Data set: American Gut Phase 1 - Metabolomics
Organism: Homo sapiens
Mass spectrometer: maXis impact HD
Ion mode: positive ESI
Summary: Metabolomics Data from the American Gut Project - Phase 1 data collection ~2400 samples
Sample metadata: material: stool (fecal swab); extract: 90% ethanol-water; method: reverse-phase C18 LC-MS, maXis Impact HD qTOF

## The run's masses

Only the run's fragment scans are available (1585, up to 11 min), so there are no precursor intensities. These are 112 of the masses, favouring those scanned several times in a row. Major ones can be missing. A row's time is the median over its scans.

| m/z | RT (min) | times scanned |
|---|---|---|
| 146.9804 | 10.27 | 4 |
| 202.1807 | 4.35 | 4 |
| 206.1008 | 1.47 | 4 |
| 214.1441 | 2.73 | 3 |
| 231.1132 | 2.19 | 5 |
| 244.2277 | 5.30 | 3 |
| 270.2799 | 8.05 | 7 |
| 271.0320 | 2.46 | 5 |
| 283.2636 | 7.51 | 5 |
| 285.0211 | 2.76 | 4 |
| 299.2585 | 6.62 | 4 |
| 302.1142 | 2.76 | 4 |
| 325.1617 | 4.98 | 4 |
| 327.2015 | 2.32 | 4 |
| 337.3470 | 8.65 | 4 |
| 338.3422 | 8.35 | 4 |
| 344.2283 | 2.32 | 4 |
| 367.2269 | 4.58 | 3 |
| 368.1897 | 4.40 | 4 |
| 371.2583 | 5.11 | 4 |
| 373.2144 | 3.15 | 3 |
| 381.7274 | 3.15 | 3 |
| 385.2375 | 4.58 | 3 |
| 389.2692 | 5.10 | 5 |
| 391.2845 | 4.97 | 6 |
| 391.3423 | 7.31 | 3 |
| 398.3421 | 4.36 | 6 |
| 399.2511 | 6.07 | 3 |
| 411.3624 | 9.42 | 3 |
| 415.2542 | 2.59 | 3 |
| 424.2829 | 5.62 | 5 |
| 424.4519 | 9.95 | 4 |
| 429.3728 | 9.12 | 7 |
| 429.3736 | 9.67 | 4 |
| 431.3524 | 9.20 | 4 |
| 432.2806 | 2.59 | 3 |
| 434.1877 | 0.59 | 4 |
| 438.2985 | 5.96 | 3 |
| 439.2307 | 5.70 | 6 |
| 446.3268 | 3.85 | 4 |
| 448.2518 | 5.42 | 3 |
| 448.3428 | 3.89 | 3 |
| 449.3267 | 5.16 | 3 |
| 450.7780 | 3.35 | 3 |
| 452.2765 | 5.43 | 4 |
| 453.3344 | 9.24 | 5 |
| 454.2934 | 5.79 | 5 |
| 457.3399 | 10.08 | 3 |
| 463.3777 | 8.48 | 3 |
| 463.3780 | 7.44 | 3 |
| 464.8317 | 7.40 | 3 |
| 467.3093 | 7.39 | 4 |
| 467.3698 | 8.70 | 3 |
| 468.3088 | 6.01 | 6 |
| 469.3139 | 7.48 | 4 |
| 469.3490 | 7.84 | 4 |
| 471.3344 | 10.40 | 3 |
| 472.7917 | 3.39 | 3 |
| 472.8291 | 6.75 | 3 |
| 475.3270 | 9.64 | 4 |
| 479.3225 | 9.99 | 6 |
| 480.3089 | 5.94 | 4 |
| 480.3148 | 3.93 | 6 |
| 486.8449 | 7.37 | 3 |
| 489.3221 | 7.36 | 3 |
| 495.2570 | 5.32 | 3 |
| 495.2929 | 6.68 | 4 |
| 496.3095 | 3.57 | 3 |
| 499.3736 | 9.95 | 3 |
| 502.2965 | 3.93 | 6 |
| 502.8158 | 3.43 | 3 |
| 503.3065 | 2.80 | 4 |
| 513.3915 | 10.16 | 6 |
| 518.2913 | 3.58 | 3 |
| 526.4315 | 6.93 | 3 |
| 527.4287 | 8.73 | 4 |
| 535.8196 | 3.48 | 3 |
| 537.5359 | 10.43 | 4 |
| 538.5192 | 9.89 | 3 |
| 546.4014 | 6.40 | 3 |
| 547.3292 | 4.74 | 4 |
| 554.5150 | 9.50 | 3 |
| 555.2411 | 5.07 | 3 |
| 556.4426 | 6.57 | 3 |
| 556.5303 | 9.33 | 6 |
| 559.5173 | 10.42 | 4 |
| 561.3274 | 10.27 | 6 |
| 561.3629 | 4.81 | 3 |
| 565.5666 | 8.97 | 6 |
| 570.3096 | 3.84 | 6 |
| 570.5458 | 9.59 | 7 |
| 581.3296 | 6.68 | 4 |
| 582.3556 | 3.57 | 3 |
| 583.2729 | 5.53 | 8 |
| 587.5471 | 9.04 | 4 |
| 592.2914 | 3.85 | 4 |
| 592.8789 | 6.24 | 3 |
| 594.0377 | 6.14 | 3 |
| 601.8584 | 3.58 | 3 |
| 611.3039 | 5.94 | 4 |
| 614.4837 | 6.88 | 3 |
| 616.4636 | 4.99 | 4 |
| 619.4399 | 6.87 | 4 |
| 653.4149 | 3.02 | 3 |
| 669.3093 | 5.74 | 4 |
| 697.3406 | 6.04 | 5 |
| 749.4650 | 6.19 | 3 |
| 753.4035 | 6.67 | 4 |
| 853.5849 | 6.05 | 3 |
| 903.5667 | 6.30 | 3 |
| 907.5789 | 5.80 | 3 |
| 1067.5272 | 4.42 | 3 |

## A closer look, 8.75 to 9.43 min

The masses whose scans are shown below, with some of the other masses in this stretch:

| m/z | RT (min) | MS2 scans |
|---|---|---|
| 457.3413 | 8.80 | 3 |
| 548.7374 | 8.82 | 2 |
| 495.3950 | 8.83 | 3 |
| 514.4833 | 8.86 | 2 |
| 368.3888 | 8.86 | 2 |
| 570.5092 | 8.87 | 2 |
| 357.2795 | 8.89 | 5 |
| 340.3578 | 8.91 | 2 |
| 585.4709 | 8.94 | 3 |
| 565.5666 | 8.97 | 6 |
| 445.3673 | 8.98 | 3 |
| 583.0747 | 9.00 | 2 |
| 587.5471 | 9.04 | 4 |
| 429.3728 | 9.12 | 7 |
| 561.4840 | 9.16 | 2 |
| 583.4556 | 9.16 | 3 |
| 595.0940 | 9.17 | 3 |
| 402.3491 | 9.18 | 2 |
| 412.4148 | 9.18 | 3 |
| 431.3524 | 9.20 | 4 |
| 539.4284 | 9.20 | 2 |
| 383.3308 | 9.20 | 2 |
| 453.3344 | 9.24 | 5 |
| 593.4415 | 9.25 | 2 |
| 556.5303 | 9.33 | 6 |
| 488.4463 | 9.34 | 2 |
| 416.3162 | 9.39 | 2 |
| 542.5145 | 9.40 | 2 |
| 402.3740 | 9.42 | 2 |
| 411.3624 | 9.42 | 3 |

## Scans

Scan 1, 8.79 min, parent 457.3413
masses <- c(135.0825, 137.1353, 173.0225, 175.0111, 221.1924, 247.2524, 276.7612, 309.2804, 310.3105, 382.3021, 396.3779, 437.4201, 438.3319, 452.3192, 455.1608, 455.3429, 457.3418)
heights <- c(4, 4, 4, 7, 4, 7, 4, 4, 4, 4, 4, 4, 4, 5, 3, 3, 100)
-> Tentative composition C28H45N2O3+. This scan alone may not settle the call.

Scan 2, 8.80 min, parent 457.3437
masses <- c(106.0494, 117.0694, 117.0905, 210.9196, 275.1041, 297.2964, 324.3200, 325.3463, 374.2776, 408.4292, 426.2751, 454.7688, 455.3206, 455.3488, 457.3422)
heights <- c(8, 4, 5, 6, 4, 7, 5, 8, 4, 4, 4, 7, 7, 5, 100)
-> Tentative composition C28H45N2O3+. This scan alone may not settle the call.

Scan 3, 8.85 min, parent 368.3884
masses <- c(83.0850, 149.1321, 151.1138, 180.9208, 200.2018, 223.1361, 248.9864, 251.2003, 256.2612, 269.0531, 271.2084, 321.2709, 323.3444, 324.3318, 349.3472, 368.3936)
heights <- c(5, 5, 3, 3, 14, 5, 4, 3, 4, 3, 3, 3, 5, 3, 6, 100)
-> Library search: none. No confident formula. Small ions: 149.1321 C11H17+, 83.0850 C6H11+.

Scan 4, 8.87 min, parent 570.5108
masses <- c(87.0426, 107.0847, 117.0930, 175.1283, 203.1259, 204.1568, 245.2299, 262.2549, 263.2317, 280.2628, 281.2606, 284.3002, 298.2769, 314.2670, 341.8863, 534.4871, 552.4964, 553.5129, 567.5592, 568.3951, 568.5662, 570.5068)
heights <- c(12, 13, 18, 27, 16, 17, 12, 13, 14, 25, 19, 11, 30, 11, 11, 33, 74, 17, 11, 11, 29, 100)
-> Tentative composition C34H68NO5+.

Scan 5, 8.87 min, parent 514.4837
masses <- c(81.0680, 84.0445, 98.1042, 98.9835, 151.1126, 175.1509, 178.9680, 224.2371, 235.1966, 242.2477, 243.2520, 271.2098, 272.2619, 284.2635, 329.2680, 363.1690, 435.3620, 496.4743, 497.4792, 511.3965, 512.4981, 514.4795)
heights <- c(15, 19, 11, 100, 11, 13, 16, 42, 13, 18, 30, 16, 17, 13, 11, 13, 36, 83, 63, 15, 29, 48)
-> Tentative composition C31H64NO4+. Much of the strong signal is not assigned to this ion.

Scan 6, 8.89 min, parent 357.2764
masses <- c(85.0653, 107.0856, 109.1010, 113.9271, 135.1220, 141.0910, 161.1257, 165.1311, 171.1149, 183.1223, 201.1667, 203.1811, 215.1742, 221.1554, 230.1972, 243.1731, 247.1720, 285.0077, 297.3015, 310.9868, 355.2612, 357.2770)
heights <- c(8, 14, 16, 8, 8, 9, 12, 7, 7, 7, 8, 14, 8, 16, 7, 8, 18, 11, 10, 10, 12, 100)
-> Tentative composition C24H37O2+. This scan alone may not settle the call.

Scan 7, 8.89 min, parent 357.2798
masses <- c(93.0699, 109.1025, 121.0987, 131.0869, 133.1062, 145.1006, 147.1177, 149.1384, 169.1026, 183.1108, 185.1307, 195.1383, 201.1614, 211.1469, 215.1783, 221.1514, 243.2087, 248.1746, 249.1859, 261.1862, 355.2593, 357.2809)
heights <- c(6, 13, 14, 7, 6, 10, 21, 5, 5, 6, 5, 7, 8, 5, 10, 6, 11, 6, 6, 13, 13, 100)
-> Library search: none. No confident formula. Small ions: 149.1384 C5H17N4O+, 145.1006 C11H13+, 93.0699 C7H9+.

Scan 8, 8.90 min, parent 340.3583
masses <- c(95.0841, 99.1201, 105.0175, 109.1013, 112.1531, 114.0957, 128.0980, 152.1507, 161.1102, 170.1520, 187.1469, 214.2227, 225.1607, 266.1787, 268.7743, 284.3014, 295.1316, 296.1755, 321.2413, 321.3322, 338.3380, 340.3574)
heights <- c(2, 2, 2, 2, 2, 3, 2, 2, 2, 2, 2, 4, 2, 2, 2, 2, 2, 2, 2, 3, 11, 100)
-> Tentative composition C22H46NO+. This scan alone may not settle the call.

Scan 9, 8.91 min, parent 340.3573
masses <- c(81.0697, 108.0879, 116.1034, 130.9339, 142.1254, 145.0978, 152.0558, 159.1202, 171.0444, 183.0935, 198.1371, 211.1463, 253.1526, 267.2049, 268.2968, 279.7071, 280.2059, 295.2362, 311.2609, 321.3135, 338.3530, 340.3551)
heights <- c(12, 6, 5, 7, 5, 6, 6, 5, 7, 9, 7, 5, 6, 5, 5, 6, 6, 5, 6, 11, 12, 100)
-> Tentative composition C22H46NO+. This scan alone may not settle the call.

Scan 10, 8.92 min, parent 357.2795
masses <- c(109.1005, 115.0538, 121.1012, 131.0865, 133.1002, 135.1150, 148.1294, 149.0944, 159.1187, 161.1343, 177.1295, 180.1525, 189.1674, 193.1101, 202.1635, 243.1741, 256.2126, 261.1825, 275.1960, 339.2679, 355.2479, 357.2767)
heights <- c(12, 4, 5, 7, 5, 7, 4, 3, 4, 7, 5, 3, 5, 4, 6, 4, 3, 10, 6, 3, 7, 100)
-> The ion is C24H37O2+.

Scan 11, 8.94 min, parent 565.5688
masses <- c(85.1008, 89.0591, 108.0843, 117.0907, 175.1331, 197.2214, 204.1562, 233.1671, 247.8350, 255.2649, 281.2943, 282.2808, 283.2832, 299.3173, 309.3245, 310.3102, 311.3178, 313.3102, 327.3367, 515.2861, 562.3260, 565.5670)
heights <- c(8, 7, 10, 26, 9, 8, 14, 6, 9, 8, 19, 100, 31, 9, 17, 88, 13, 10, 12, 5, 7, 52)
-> Tentative composition C36H73N2O2+. This scan alone may not settle the call.
Chance of each structure for C36H72N2O2 [M+H]+: 0.27 N-[2-(hexadecanoylamino)ethyl]octadecanamide, CCCCCCCCCCCCCCCCCC(=O)NCCNC(=O)CCCCCCCCCCCCCCC | 0.13 N-[4-(hexadecanoylamino)butyl]hexadecanamide, CCCCCCCCCCCCCCCC(=O)NCCCCNC(=O)CCCCCCCCCCCCCCC | 0.60 something else
Peaks: 565.5670: precursor | 327.3367: C20H43N2O+ | 313.3102: C20H41O2+ | 310.3102: C20H40NO+ | 309.3245: C20H41N2+ | 281.2943: C18H37N2+ | 117.0907: C6H13O2+ | 85.1008: C6H13+

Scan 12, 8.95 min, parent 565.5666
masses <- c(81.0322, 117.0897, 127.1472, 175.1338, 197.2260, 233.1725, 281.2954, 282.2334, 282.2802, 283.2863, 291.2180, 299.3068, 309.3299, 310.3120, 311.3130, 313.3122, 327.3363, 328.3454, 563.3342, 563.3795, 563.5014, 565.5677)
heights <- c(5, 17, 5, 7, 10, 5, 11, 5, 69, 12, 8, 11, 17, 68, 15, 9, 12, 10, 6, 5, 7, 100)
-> Tentative composition C36H73N2O2+.

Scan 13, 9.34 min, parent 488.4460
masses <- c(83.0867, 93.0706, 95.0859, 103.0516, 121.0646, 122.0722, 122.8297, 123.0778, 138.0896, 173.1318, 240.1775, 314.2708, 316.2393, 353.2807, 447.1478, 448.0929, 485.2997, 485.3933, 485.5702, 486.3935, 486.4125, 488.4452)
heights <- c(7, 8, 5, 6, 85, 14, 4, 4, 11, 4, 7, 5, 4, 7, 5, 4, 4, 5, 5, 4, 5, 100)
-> The ion is C32H58NO2+.
Peaks: 488.4452: precursor | 173.1318: C13H17+ | 122.0722: C8H10O+• | 121.0646: C8H9O+ | 95.0859: C7H11+ | 93.0706: C7H9+

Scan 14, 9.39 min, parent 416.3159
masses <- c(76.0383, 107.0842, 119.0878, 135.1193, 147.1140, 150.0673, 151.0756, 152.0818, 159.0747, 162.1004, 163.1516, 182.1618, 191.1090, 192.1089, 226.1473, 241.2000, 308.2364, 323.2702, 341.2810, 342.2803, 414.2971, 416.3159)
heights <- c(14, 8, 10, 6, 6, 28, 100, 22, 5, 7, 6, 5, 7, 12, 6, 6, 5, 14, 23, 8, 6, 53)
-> The ion is C26H42NO3+.
Chance of each structure for C26H43NO4 [M+H-H2O]+: 0.25 Glycolithocholic acid, CC(CCC(=O)NCC(=O)O)C1CCC2C3CCC4CC(O)CCC4(C)C3CCC12C | 0.75 something else
Peaks: 416.3159: precursor | 342.2803: C23H36NO+ (C3H6O2 lost) | 151.0756: C9H11O2+ | 150.0673: C9H10O2+• | 76.0383: C2H6NO2+

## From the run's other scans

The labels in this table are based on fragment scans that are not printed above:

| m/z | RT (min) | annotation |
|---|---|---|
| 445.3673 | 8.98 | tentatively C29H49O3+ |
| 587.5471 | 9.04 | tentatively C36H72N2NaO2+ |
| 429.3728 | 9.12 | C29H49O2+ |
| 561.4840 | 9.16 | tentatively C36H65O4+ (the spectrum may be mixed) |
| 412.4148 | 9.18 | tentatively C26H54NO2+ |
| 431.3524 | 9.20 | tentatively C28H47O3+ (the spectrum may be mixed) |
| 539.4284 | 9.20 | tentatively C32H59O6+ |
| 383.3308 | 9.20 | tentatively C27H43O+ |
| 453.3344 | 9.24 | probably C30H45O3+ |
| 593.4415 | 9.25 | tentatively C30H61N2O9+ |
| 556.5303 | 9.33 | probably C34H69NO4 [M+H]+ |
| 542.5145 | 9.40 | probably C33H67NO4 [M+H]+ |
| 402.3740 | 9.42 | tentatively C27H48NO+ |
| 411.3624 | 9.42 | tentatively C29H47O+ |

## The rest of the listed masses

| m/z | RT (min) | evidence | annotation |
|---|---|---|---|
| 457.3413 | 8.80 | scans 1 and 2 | tentatively C28H45N2O3+ |
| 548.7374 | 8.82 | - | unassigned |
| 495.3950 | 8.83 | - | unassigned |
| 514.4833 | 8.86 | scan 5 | tentatively C31H64NO4+ (the spectrum may be mixed) |
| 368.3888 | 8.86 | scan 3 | unassigned |
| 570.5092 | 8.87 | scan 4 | tentatively C34H68NO5+ |
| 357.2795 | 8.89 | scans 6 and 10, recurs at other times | tentatively C24H37O2+ (perhaps background, or a peak's tail) |
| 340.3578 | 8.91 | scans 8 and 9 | tentatively C22H46NO+ |
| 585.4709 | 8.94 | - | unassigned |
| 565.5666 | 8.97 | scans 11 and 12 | tentatively C36H73N2O2+ |
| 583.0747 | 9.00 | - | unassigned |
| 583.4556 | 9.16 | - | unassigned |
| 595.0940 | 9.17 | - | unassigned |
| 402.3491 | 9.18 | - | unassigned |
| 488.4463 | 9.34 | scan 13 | C32H58NO2+ |
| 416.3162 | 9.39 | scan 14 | C26H42NO3+ |